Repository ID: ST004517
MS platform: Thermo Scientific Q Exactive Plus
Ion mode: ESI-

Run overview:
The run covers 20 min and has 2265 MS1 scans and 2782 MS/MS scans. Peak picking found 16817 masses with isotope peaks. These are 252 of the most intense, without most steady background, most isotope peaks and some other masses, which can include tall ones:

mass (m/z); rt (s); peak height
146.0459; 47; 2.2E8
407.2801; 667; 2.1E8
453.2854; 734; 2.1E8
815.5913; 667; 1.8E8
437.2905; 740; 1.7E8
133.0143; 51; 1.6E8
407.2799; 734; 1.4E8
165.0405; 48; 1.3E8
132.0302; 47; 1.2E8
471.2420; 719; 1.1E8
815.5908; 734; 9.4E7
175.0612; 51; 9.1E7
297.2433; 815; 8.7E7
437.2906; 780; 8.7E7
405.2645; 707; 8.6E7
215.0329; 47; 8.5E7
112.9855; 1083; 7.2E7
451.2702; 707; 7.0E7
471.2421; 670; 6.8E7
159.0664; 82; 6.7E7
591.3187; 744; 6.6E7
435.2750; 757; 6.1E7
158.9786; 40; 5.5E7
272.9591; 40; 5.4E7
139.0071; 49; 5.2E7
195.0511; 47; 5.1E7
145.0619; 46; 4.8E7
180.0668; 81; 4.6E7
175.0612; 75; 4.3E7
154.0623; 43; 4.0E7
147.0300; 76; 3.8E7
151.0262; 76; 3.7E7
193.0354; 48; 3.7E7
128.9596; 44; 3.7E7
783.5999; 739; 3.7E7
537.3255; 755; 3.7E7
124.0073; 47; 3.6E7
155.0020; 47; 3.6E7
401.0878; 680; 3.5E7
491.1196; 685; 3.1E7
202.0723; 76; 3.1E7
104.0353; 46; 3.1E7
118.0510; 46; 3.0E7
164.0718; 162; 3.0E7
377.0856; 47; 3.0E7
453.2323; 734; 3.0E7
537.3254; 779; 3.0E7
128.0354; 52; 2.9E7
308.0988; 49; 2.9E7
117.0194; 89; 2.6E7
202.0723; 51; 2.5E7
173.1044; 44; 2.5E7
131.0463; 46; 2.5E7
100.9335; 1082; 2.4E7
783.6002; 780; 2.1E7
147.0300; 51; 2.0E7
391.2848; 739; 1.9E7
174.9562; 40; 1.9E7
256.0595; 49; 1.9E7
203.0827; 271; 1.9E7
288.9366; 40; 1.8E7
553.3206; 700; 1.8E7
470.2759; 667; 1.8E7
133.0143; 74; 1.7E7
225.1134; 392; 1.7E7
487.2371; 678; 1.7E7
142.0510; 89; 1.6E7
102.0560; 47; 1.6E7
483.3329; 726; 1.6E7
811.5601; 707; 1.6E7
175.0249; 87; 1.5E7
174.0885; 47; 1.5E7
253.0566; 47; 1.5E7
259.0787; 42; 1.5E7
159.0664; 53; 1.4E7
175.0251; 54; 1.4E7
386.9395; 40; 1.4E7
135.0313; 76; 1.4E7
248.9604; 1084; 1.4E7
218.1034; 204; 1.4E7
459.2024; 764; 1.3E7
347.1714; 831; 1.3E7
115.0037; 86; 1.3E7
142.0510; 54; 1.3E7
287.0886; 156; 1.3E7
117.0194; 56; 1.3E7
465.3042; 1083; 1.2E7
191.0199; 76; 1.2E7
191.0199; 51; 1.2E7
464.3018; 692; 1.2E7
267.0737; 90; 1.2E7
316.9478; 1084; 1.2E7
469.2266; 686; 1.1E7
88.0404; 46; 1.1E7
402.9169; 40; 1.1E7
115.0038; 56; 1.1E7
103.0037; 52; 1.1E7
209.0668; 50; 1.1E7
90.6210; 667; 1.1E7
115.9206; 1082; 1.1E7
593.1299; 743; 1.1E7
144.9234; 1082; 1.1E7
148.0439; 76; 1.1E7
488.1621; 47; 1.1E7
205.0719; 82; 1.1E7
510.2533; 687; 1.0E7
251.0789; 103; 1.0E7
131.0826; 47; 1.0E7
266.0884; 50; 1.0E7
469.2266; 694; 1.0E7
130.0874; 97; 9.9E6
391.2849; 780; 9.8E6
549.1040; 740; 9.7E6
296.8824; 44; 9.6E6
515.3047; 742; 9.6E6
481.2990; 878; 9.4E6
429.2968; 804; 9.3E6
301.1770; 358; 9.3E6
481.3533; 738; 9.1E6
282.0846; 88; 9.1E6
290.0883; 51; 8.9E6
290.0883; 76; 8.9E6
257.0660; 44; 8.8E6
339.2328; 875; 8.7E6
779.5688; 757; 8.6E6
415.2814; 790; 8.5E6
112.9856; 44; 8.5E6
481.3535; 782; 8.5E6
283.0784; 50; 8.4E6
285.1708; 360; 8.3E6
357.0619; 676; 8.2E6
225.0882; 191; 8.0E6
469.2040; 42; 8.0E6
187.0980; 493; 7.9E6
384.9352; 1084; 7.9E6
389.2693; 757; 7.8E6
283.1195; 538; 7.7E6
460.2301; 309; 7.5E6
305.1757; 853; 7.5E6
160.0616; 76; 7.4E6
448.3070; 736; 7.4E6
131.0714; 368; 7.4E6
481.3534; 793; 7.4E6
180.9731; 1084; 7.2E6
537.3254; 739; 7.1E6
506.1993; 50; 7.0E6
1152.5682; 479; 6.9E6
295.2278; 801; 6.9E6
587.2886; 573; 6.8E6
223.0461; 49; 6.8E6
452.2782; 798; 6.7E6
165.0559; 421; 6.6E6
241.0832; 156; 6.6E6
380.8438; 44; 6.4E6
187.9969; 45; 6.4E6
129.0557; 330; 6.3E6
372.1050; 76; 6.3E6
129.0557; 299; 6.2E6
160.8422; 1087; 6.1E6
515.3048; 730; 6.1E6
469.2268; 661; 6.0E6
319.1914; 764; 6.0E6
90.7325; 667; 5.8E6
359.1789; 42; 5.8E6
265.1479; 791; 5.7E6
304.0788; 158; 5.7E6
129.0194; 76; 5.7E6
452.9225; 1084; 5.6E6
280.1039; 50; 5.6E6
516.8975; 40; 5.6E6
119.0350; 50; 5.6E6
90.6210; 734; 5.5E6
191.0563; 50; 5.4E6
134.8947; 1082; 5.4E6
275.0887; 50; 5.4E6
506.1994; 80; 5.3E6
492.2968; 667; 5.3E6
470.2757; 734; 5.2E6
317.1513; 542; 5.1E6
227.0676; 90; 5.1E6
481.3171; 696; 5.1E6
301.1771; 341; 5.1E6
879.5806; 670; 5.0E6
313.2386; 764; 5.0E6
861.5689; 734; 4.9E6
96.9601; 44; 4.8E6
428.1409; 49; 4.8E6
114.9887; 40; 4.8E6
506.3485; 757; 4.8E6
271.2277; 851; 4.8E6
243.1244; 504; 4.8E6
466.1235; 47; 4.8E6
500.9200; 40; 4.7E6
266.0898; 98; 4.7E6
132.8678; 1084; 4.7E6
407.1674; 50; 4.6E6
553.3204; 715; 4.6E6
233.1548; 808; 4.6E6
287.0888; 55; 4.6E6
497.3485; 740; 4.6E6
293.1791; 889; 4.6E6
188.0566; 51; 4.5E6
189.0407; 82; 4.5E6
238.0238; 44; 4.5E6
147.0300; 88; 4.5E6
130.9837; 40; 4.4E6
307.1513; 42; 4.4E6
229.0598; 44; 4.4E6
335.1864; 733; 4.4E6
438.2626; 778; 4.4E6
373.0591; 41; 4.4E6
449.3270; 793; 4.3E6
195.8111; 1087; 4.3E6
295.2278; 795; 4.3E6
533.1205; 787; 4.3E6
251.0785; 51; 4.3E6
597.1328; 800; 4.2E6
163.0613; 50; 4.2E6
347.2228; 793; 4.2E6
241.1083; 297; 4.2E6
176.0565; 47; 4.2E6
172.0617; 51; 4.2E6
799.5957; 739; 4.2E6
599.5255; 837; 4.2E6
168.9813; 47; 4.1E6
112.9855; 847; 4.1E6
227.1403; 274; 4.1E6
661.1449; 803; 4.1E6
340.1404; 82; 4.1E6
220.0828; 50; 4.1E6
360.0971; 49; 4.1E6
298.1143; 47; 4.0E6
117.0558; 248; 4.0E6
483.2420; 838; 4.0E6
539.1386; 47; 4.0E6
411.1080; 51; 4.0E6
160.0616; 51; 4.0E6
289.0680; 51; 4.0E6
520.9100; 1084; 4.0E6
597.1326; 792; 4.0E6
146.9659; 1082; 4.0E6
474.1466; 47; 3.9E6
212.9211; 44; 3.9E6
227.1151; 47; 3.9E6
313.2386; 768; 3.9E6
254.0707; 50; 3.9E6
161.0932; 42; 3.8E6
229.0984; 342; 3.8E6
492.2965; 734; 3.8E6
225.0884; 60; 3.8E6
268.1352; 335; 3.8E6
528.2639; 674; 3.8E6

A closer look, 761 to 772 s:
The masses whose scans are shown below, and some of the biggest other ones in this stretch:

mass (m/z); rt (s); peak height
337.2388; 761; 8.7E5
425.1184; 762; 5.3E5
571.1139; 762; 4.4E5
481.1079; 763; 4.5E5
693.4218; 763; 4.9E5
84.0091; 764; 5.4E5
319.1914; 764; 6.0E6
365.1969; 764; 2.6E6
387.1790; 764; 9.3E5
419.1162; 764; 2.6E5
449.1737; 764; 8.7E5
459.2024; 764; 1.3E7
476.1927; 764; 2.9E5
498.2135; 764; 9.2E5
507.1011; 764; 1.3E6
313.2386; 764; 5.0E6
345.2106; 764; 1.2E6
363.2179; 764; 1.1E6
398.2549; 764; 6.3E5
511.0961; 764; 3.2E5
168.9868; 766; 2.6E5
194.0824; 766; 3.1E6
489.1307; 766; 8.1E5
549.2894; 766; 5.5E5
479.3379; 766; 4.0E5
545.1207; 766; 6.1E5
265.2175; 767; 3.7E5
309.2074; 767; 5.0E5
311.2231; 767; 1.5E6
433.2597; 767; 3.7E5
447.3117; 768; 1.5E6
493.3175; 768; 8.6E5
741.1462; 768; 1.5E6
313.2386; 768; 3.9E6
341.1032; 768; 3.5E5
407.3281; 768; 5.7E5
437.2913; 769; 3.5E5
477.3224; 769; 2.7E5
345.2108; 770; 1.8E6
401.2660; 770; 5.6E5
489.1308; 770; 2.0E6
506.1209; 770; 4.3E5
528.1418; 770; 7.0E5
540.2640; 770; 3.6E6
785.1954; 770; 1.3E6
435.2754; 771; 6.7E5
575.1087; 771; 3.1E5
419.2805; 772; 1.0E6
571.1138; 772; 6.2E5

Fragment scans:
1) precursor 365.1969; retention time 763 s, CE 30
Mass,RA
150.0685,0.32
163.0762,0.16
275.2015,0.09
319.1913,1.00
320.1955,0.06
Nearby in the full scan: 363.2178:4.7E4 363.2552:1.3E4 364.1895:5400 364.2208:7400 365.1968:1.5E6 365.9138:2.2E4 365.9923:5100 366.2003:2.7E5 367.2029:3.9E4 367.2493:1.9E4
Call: Ion formula C20H29O6-; adduct and structure open. Confidence 1.00.
Assigned peaks:
- m/z 150.0685 C9H10O2-•
- m/z 163.0762 C10H11O2-
- m/z 275.2015 C18H27O2- loss of C2H2O4
- m/z 319.1913 C19H27O4- loss of CH2O2

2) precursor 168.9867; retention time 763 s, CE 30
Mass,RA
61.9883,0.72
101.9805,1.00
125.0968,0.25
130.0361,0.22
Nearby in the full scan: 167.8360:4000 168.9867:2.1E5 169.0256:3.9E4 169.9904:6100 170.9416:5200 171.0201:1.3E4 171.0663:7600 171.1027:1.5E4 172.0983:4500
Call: Likely inorganic or metal-containing ion. This scan alone may not settle the call. Confidence 0.78.

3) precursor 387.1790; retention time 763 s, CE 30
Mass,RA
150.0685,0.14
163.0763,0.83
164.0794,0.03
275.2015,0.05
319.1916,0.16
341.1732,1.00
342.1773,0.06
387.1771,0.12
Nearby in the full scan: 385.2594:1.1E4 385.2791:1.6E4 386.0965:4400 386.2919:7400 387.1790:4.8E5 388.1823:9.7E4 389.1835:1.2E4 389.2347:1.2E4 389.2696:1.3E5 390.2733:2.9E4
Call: Elutes with scan 1, and together they fit one molecule, C19H28O4, as [M+HCOO]- there and [M-H+HCOONa]- here. The ion is then C20H28NaO6-.
Assigned peaks:
- m/z 150.0685 C9H10O2-•
- m/z 163.0763 C10H11O2-
- m/z 275.2015 C18H27O2- loss of C2HNaO4
- m/z 319.1916 C19H27O4- loss of CHNaO2
- m/z 341.1732 C19H26NaO4- loss of CH2O2
- m/z 387.1771 C20H28NaO6- (precursor)

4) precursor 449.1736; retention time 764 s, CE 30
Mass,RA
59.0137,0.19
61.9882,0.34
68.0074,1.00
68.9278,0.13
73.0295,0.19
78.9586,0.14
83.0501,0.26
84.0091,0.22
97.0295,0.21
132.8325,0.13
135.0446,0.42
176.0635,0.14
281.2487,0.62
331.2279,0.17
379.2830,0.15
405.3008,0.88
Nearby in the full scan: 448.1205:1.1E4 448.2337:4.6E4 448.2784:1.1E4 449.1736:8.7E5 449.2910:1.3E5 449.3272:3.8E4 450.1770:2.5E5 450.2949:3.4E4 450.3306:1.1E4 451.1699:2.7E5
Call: Unknown.

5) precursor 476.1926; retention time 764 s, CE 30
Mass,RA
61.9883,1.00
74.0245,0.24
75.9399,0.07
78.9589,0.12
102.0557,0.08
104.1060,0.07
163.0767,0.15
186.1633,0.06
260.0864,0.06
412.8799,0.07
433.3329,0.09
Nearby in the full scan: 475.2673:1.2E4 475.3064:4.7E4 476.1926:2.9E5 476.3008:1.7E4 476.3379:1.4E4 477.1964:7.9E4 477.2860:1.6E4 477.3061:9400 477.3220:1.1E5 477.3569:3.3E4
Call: No confident match or formula.

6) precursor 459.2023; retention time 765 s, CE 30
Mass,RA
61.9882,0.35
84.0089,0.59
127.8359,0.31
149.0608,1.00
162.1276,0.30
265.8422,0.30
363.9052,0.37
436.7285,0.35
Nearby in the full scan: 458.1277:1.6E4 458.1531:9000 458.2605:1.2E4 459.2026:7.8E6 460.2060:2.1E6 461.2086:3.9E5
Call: Tentative composition C25H31O8-.

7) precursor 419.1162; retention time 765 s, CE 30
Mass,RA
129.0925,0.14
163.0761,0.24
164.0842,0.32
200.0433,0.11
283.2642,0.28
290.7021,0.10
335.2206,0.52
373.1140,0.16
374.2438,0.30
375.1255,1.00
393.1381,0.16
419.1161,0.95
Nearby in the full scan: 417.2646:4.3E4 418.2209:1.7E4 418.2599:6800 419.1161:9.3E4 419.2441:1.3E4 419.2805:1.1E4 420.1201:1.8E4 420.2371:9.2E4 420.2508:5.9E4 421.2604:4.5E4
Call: Losses from the precursor: CO2 to 375.1255.

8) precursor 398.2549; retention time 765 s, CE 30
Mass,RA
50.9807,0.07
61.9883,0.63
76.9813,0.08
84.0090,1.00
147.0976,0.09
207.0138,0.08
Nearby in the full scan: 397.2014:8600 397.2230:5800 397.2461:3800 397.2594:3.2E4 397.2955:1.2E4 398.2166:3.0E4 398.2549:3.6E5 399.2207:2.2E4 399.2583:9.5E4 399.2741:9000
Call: Tentative composition C21H36NO6-. Confidence 0.51.
Assigned peaks:
- m/z 84.0090 C3H2NO2-

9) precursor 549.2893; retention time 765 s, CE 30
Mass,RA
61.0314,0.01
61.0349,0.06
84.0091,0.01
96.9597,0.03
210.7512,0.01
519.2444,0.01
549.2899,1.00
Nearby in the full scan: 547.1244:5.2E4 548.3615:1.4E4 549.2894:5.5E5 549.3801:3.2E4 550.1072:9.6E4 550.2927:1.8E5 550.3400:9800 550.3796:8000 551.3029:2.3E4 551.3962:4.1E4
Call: Tentative composition C30H45O7S-.

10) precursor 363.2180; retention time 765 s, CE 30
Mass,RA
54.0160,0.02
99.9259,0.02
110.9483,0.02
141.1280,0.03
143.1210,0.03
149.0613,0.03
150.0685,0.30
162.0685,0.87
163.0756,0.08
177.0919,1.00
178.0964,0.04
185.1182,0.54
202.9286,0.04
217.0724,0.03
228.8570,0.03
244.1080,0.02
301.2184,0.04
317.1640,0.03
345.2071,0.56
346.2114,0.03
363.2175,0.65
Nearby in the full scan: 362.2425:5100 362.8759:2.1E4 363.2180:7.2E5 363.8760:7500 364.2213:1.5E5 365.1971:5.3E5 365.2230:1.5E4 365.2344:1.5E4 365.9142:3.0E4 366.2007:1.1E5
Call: Ion formula C21H31O5-; adduct and structure open. Confidence 1.00.
Assigned peaks:
- m/z 150.0685 C9H10O2-•
- m/z 162.0685 C10H10O2-•
- m/z 163.0756 C10H11O2-
- m/z 177.0919 C11H13O2- loss of C10H18O3
- m/z 185.1182 C10H17O3- loss of C11H14O2
- m/z 345.2071 C21H29O4- loss of H2O
- m/z 363.2175 C21H31O5- (precursor)

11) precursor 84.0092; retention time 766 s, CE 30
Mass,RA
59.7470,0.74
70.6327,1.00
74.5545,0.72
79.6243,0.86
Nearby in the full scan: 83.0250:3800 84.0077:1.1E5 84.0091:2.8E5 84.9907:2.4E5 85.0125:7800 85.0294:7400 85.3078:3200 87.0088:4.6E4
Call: Ion formula C3H2NO2-; adduct and structure open. This scan alone may not settle the call. Much of the strong signal is not assigned to this ion.

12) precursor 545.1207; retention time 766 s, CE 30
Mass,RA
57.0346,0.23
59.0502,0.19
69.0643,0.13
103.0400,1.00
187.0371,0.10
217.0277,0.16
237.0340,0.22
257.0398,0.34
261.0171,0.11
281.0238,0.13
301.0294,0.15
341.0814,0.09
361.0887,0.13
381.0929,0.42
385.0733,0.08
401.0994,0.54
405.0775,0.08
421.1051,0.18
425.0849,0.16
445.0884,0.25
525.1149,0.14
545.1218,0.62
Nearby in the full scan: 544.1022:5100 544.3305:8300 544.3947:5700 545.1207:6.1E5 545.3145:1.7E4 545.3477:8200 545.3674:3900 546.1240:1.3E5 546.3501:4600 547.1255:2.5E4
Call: Losses from the precursor: HF to 525.1149.

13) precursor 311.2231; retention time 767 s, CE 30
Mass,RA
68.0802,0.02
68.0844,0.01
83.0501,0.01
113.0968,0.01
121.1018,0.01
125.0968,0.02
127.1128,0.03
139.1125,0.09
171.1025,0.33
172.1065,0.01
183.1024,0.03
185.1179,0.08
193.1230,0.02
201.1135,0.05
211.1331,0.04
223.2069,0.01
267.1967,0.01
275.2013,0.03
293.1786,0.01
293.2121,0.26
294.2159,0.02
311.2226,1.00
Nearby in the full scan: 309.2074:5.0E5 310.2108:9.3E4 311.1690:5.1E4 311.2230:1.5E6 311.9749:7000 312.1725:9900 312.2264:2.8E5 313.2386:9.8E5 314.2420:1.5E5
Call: Ion formula C18H31O4-; adduct and structure open. Confidence 1.00.
Assigned peaks:
- m/z 121.1018 C9H13- loss of C9H18O4
- m/z 125.0968 C8H13O- loss of C10H18O3
- m/z 127.1128 C8H15O- loss of C10H16O3
- m/z 139.1125 C9H15O- loss of C9H16O3
- m/z 171.1025 C9H15O3- loss of C9H16O
- m/z 183.1024 C10H15O3- loss of C8H16O
- m/z 185.1179 C10H17O3- loss of C8H14O
- m/z 193.1230 C12H17O2- loss of C6H14O2
- m/z 201.1135 C10H17O4- loss of C8H14
- m/z 211.1331 C12H19O3- loss of C6H12O
- m/z 223.2069 C15H27O- loss of C3H4O3
- m/z 275.2013 C18H27O2- loss of 2 H2O
- m/z 293.2121 C18H29O3- loss of H2O
- m/z 311.2226 C18H31O4- (precursor)

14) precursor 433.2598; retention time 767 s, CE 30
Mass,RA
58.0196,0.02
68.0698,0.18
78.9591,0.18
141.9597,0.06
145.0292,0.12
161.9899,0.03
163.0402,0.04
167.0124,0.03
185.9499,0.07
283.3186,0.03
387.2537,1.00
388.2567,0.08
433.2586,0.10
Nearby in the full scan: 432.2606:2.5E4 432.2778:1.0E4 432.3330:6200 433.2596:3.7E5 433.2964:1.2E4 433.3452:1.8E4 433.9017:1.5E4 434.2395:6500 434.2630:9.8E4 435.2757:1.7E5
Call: Ion formula C25H37O6-; adduct and structure open. Confidence 0.98. Likely class: Steroids and steroid derivatives.
Assigned peaks:
- m/z 145.0292 C9H5O2-
- m/z 387.2537 C24H35O4- loss of CH2O2
- m/z 433.2586 C25H37O6- (precursor)

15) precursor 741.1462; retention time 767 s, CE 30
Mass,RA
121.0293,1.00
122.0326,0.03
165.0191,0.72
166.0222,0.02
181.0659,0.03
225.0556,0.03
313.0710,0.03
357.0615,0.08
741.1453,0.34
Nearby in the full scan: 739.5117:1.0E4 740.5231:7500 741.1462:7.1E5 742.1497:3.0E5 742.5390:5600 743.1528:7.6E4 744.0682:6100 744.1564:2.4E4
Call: Tentatively O=C(O)c1ccc(C(=O)OCCOC(=O)c2ccc(C(=O)OCCOC(=O)c3ccc(C(=O)OCCOC(=O)c4ccc(C(=O)O)cc4)cc3)cc2)cc1 (C38H30O16, [M-H]-). Confidence 0.56.
Assigned peaks:
- m/z 121.0293 C7H5O2-
- m/z 165.0191 C8H5O4-
- m/z 357.0615 C18H13O8-
- m/z 741.1453 C38H29O16- (precursor)
Structure candidates for C38H30O16 [M-H]-, most likely first:
- O=C(O)c1ccc(C(=O)OCCOC(=O)c2ccc(C(=O)OCCOC(=O)c3ccc(C(=O)OCCOC(=O)c4ccc(C(=O)O)cc4)cc3)cc2)cc1: 0.56
- O=C(O)c1cccc(C(=O)OCCOC(=O)c2cccc(C(=O)OCCOC(=O)c3cccc(C(=O)OCCOC(=O)c4cccc(C(=O)O)c4)c3)c2)c1 (in silico): 0.03
- something else: 0.41

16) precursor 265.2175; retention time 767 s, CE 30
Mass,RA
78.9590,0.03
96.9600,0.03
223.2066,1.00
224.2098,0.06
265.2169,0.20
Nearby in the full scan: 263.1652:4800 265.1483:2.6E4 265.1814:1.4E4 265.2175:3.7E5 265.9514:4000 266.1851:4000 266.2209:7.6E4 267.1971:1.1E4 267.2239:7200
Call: Tentative composition C17H29O2-. Confidence 0.87.
Assigned peaks:
- m/z 223.2066 C15H27O- loss of C2H2O
- m/z 265.2169 C17H29O2- (precursor)

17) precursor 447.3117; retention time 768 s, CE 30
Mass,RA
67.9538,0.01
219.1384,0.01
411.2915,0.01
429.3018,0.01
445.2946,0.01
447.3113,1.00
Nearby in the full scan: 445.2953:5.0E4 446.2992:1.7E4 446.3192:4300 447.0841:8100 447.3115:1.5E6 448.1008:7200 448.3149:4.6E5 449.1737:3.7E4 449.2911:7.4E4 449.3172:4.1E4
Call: C27H43O5-; most likely C27H44O5 as [M-H]-. No structure assigned. Confidence 0.98. Likely class: Steroids and steroid derivatives.
Assigned peaks:
- m/z 219.1384 C14H19O2-
- m/z 411.2915 C27H39O3- loss of 2 H2O
- m/z 429.3018 C27H41O4- loss of H2O
- m/z 447.3113 C27H43O5- (precursor)
Structure candidates for C27H44O5 [M-H]-, most likely first:
- 7beta,12alpha-Dihydroxy-3-oxo-5beta-cholestan-26-oic acid, CC(CCCC(C)C1CCC2C3C(O)CC4CC(=O)CCC4(C)C3CC(O)C12C)C(=O)O: 0.08
- 25-deoxyecdysone, CC(C)CCC(O)C(C)C1CCC2(O)C3=CC(=O)C4CC(O)C(O)CC4(C)C3CCC12C: 0.03
- something else: 0.89

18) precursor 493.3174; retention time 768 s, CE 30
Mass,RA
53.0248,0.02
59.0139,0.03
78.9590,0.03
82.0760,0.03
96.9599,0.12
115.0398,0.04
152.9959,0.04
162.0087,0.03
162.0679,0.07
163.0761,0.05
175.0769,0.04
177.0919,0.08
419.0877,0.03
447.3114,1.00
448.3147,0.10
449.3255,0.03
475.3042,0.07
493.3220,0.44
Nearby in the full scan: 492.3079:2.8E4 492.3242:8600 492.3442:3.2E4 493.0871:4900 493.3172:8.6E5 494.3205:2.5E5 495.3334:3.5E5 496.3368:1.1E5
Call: Elutes with scan 17, and the two masses fit one molecule, C27H44O5, as [M-H]- there and [M+HCOO]- here. The ion is then C28H45O7-.
Assigned peaks:
- m/z 115.0398 C5H7O3-
- m/z 163.0761 C10H11O2-
- m/z 175.0769 C11H11O2-
- m/z 177.0919 C11H13O2-
- m/z 447.3114 C27H43O5- loss of CH2O2
- m/z 493.3220 C28H45O7- (precursor)

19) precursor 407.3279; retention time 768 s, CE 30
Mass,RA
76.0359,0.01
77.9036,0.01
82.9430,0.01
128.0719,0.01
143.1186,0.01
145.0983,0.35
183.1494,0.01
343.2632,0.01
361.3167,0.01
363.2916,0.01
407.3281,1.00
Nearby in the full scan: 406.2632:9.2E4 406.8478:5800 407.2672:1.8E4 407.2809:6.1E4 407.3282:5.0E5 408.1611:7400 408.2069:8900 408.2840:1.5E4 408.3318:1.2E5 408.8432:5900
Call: C24H43N2O3-; most likely C24H44N2O3 as [M-H]-. No structure assigned. Confidence 0.97.
Assigned peaks:
- m/z 145.0983 C6H13N2O2-
- m/z 407.3281 C24H43N2O3- (precursor)

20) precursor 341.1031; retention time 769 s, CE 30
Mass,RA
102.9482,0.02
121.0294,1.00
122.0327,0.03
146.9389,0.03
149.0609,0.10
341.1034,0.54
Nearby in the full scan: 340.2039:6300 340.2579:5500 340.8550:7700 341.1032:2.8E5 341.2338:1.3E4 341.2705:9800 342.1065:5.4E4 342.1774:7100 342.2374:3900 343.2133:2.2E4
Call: C19H17O6-; most likely C19H18O6 as [M-H]-. No structure assigned. Confidence 0.85.
Assigned peaks:
- m/z 121.0294 C7H5O2-
- m/z 149.0609 C9H9O2- loss of C10H8O4
- m/z 341.1034 C19H17O6- (precursor)

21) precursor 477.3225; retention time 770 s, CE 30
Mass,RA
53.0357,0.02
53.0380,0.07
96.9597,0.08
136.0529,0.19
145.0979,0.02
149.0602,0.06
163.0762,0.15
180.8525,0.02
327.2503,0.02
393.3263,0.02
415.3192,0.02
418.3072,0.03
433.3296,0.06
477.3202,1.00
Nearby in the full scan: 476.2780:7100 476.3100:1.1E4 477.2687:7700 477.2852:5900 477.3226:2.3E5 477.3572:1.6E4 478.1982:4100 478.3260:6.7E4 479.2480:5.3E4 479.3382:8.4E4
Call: Tentative composition C28H45O6-. Confidence 0.71.
Assigned peaks:
- m/z 136.0529 C8H8O2-•
- m/z 149.0602 C9H9O2-
- m/z 163.0762 C10H11O2-
- m/z 418.3072 C26H42O4-•
- m/z 477.3202 C28H45O6- (precursor)

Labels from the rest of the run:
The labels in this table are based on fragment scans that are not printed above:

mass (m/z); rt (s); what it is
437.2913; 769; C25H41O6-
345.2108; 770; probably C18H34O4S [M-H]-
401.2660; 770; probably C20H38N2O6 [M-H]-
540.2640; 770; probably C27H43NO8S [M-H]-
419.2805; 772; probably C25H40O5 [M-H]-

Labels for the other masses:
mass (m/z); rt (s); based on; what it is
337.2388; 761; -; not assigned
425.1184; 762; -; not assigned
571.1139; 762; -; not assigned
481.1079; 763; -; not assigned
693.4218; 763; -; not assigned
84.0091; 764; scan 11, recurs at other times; probably C3H2NO2- (the spectrum may be mixed) (perhaps background, or a peak's tail)
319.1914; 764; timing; probably [M-H]- of the molecule that gives 365.1969 (C19H28O4)
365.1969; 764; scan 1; C20H29O6-, which with 319.1914 and 387.1790 fits [M+HCOO]- of C19H28O4
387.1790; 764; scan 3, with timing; probably [M-H+HCOONa]- of the molecule that gives 365.1969 (C19H28O4)
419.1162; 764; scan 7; not assigned
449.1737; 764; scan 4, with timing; probably [M+Cl]- of the molecule that gives 459.2024 (tentatively C24H30O6)
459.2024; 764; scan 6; tentatively C25H31O8-, which with 449.1737 and 476.1927 fits [M+HCOO]- of C24H30O6
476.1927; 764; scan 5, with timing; probably [M+NO3]- of the molecule that gives 459.2024 (tentatively C24H30O6)
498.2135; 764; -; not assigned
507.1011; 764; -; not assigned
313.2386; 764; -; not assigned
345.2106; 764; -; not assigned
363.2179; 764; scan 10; C21H31O5-
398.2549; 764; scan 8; tentatively C21H36NO6-
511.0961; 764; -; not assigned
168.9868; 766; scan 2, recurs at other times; probably an inorganic or metal-containing ion (perhaps background, or a peak's tail)
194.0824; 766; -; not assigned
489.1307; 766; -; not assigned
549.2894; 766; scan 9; tentatively C30H45O7S-
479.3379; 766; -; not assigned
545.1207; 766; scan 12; not assigned
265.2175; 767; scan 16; tentatively C17H29O2-
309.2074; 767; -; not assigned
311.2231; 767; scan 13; C18H31O4-
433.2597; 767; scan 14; C25H37O6-
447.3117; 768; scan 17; probably C27H44O5 [M-H]-
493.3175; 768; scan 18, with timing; probably [M+HCOO]- of the molecule that gives 447.3117 (C27H44O5)
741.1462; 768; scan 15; tentatively O=C(O)c1ccc(C(=O)OCCOC(=O)c2ccc(C(=O)OCCOC(=O)c3ccc(C(=O)OCCOC(=O)c4ccc(C(=O)O)cc4)cc3)cc2)cc1, C38H30O16 [M-H]-, usually a lab contaminant
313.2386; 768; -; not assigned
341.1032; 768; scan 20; probably C19H18O6 [M-H]-
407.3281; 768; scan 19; probably C24H44N2O3 [M-H]-
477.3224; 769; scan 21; tentatively C28H45O6-
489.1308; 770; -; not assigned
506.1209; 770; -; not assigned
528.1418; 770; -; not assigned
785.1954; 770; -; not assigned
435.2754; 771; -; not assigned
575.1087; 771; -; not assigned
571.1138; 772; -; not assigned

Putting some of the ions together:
- At 764 s, 3 masses probably come from one molecule, C24H30O6: 459.2024 [M+HCOO]-, 449.1737 [M+Cl]- and 476.1927 [M+NO3]-.
- At 764 s, 3 masses probably come from one molecule, C19H28O4: 365.1969 [M+HCOO]-, 319.1914 [M-H]- and 387.1790 [M-H+HCOONa]-.
- At 768 s, 2 masses probably come from one molecule, C27H44O5: 447.3117 [M-H]- and 493.3175 [M+HCOO]-.